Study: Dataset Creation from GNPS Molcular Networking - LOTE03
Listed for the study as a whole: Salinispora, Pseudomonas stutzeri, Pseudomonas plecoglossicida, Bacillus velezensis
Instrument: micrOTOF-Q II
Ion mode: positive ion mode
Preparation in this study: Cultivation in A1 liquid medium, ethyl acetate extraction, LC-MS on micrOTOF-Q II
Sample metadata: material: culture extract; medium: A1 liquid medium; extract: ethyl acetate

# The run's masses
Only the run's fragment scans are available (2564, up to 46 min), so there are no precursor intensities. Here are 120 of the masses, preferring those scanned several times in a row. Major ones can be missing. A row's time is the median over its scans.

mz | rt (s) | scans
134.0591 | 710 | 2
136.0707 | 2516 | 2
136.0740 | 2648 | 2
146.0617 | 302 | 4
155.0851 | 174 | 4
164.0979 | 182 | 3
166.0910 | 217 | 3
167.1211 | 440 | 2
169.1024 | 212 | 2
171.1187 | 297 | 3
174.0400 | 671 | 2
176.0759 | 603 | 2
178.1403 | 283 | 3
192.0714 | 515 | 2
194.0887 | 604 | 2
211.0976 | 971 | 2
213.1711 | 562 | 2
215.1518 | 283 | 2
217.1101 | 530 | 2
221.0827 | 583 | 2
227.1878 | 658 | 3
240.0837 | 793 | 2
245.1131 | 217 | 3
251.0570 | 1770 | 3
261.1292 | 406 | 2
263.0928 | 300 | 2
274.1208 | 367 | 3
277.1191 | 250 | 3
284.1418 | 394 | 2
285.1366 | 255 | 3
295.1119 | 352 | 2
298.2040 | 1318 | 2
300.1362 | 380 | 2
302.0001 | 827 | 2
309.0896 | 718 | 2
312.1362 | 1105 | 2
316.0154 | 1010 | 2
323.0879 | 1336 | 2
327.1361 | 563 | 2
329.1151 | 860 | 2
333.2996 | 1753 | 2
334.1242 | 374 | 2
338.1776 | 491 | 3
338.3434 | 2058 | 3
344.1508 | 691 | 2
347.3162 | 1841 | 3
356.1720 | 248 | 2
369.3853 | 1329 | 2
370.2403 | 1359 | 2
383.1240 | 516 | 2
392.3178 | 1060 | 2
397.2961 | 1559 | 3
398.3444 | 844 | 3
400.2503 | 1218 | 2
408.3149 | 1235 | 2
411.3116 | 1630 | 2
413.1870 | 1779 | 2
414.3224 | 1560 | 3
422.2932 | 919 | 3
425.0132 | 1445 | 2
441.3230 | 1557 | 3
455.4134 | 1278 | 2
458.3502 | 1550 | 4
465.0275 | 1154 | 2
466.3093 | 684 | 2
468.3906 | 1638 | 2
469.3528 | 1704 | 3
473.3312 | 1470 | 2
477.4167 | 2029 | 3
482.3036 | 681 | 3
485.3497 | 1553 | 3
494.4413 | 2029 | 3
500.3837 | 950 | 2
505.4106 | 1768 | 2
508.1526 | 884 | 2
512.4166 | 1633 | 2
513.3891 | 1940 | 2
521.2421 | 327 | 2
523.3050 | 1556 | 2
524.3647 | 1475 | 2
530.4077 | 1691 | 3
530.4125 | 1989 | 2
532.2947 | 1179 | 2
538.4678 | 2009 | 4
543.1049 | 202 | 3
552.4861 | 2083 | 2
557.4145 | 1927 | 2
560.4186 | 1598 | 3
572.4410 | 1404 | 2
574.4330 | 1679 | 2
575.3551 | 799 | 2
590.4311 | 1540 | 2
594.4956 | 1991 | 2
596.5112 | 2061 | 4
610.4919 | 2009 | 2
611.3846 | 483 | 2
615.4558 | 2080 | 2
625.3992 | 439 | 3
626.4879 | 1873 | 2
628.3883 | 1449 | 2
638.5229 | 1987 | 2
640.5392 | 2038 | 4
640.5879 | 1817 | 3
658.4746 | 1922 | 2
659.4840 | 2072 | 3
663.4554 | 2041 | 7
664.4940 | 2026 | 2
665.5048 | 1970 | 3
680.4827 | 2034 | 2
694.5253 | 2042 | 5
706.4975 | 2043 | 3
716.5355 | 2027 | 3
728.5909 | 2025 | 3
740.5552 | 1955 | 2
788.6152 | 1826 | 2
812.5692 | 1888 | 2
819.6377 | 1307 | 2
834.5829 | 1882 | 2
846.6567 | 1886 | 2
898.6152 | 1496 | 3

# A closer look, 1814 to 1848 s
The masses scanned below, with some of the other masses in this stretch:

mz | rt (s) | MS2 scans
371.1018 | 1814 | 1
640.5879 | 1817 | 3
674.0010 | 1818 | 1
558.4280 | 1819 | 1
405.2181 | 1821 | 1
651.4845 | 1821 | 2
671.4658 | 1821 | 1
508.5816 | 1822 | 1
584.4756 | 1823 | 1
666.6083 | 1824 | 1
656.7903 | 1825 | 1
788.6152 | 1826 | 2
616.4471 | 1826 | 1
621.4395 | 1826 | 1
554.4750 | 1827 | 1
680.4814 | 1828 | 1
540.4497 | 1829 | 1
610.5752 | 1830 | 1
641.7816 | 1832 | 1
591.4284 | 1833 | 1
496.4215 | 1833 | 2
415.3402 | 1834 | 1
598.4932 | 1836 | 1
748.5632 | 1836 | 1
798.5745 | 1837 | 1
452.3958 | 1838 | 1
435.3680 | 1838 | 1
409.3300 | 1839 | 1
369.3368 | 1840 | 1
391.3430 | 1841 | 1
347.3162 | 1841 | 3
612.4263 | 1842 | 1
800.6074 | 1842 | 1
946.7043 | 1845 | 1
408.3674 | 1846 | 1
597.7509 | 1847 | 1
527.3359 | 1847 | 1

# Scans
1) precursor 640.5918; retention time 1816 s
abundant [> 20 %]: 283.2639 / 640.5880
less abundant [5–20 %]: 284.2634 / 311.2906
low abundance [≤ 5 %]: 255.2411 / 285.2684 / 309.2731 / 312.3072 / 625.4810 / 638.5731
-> Best ion formula, uncertain: C39H78NO5+.

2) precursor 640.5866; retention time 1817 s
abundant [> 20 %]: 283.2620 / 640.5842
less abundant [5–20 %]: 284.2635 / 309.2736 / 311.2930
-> Best ion formula, uncertain: C39H78NO5+. A better scan would help confirm this.

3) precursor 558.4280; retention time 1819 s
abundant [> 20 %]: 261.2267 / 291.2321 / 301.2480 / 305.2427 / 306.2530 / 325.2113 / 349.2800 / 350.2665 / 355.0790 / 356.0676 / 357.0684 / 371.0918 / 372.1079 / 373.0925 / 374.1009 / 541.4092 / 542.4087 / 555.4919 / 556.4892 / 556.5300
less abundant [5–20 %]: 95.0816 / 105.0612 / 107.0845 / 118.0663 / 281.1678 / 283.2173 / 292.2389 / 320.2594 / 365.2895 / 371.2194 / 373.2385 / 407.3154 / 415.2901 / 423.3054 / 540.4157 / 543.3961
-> Mass differences fit H2O to 540.4157.

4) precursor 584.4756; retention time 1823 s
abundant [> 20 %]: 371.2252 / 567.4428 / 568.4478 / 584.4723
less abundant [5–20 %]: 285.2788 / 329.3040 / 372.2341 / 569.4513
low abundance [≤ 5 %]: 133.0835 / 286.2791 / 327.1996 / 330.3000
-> Ion formula C30H66NO9+; adduct and structure open. Class: Organooxygen compounds.

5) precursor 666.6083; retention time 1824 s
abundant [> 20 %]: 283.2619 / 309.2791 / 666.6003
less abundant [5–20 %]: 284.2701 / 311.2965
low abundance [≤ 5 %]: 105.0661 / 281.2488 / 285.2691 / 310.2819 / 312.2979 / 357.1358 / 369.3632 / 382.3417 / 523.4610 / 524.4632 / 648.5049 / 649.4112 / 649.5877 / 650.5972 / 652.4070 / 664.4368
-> C41H80NO5+; most likely C41H76O5 as [M+NH4]+. No structure assigned. Class: Glycerolipids.

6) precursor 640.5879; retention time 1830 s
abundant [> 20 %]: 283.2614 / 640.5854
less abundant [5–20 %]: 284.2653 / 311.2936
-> Best ion formula, uncertain: C39H78NO5+.

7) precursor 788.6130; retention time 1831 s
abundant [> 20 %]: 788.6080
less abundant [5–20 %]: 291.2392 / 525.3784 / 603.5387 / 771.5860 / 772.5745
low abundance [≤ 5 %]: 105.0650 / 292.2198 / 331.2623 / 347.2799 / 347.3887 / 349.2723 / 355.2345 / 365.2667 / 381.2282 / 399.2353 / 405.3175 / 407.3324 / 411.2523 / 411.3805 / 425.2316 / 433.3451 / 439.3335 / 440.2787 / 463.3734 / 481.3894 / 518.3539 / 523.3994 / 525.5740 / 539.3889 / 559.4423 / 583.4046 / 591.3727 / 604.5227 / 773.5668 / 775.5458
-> Mass differences fit NH3 to 771.5860. By mass alone: 105.0650 C3H9N2O2+.

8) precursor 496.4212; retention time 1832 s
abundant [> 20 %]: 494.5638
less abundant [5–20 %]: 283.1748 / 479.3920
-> Mass differences fit NH3 to 479.3920. C26H58NO7+; most likely C26H54O7 as [M+NH4]+. No structure assigned. Much of the strong signal is not assigned to this ion.

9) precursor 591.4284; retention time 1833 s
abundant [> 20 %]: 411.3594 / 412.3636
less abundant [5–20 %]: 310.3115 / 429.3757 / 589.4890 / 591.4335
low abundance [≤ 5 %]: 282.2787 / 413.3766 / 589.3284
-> Mass differences fit C6H10O5 to 429.3757, C6H12O6 to 411.3594. C35H59O7+; most likely C35H58O7 as [M+H]+. No structure assigned.
Chance of each structure for C35H58O7 [M+H]+:
0.47 CCC(CCC(C)C1CCC2C3C(=O)C=C4CC(OC5OC(CO)C(O)C(O)C5O)CCC4(C)C3CCC12C)C(C)C
0.53 none of these

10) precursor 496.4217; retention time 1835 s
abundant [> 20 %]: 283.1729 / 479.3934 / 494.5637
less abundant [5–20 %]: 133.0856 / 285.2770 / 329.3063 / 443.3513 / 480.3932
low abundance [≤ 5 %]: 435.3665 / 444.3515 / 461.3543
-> Mass differences fit NH3 to 479.3934. C26H58NO7+; most likely C26H54O7 as [M+NH4]+. No structure assigned.

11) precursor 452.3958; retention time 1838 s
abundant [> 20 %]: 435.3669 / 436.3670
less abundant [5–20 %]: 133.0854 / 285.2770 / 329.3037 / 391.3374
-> Mass differences fit NH3 to 435.3669. Best ion formula, uncertain: C24H54NO6+. Class: Organooxygen compounds. A better scan would help confirm this.

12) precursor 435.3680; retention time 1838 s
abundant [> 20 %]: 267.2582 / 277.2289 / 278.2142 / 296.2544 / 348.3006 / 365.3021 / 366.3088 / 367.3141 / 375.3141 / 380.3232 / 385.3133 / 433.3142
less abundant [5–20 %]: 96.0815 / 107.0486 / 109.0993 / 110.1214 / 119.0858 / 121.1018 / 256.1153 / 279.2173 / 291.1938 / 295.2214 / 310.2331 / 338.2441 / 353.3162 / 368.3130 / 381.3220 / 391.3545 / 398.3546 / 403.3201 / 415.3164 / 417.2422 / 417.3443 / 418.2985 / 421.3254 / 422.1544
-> Best ion formula, uncertain: C24H51O6+. This ion alone may not settle the call. Much of the strong signal is not assigned to this ion.

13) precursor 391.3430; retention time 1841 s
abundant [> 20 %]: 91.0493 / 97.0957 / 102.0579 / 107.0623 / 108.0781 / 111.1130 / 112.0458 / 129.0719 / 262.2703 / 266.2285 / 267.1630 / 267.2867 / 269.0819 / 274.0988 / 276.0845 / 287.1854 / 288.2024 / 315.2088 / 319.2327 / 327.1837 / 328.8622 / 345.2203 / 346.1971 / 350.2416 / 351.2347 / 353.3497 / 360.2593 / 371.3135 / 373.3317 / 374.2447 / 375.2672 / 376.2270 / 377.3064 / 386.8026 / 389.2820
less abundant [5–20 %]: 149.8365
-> Mass differences fit H2O to 373.3317. Best ion formula, uncertain: C22H47O5+. This ion alone may not settle the call. Much of the strong signal is not assigned to this ion.

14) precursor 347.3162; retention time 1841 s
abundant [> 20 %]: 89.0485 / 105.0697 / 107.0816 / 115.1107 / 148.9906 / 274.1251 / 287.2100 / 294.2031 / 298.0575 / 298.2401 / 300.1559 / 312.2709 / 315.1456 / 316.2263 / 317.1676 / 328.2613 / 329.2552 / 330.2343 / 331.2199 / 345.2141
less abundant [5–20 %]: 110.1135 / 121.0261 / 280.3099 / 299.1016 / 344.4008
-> Best ion formula, uncertain: C20H43O4+. This ion alone may not settle the call. Much of the strong signal is not assigned to this ion.

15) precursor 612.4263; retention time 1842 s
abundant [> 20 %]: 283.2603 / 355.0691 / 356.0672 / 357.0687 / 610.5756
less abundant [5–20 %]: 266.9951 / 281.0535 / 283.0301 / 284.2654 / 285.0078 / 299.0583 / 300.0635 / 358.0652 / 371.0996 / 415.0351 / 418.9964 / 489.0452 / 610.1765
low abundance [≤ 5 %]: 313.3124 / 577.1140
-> Reads as siloxane background ion.

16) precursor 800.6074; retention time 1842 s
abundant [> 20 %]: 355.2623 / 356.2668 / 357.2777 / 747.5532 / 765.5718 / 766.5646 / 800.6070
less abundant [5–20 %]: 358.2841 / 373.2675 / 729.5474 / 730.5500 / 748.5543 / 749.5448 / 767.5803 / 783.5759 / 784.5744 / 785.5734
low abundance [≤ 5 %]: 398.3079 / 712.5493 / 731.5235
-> Mass differences fit NH3 to 783.5759, H2O + NH3 to 765.5718. Best ion formula, uncertain: C48H82NO8+. A better scan would help confirm this.

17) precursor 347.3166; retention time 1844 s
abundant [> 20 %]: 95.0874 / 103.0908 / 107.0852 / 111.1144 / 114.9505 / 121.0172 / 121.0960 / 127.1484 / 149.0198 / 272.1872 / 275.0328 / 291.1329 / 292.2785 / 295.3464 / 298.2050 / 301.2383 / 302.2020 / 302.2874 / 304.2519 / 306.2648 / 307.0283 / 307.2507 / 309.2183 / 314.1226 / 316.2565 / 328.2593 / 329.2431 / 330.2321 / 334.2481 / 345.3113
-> Best ion formula, uncertain: C20H43O4+. This ion alone may not settle the call. Much of the strong signal is not assigned to this ion.

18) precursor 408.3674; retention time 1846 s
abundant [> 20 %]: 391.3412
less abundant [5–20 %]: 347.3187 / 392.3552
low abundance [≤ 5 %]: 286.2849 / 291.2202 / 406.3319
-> Mass differences fit NH3 to 391.3412. C22H50NO5+; most likely C22H46O5 as [M+NH4]+. No structure assigned. Class: Organooxygen compounds. A better scan would help confirm this.
Chance of each structure for C22H46O5 [M+NH4]+:
0.39 2-[2-[2-(2-tetradecoxyethoxy)ethoxy]ethoxy]ethanol, CCCCCCCCCCCCCCOCCOCCOCCOCCO
0.61 none of these

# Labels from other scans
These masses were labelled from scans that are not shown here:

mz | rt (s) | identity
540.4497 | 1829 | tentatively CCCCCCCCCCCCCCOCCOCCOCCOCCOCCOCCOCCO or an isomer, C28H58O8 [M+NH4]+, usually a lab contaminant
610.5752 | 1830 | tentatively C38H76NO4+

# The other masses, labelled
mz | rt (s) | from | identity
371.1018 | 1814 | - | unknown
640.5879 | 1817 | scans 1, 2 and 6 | tentatively C39H78NO5+
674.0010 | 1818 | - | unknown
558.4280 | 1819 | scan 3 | unknown
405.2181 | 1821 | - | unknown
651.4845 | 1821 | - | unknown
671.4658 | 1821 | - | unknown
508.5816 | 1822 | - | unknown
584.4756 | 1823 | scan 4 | C30H66NO9+, in a PEG-type series, so probably a contaminant
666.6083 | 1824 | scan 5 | probably C41H76O5 [M+NH4]+
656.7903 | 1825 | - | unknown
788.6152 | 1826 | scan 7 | unknown
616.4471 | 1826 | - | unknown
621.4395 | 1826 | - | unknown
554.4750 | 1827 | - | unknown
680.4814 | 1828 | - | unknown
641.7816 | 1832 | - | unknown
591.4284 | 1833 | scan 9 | probably C35H58O7 [M+H]+
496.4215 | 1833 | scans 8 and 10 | probably C26H54O7 [M+NH4]+ (the spectrum may be mixed), in a PEG-type series, so probably a contaminant
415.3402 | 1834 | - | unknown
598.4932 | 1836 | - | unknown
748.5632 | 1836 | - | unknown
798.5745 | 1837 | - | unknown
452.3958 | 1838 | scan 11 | tentatively C24H54NO6+, in a PEG-type series, so probably a contaminant
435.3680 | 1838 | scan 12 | tentatively C24H51O6+ (the spectrum may be mixed)
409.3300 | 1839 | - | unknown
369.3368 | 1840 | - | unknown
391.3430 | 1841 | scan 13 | tentatively C22H47O5+ (the spectrum may be mixed)
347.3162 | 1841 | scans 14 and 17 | tentatively C20H43O4+ (the spectrum may be mixed)
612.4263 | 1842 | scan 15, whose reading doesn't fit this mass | unknown
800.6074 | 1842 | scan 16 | tentatively C48H82NO8+
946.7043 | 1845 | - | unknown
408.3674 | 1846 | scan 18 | probably C22H46O5 [M+NH4]+, in a PEG-type series, so probably a contaminant
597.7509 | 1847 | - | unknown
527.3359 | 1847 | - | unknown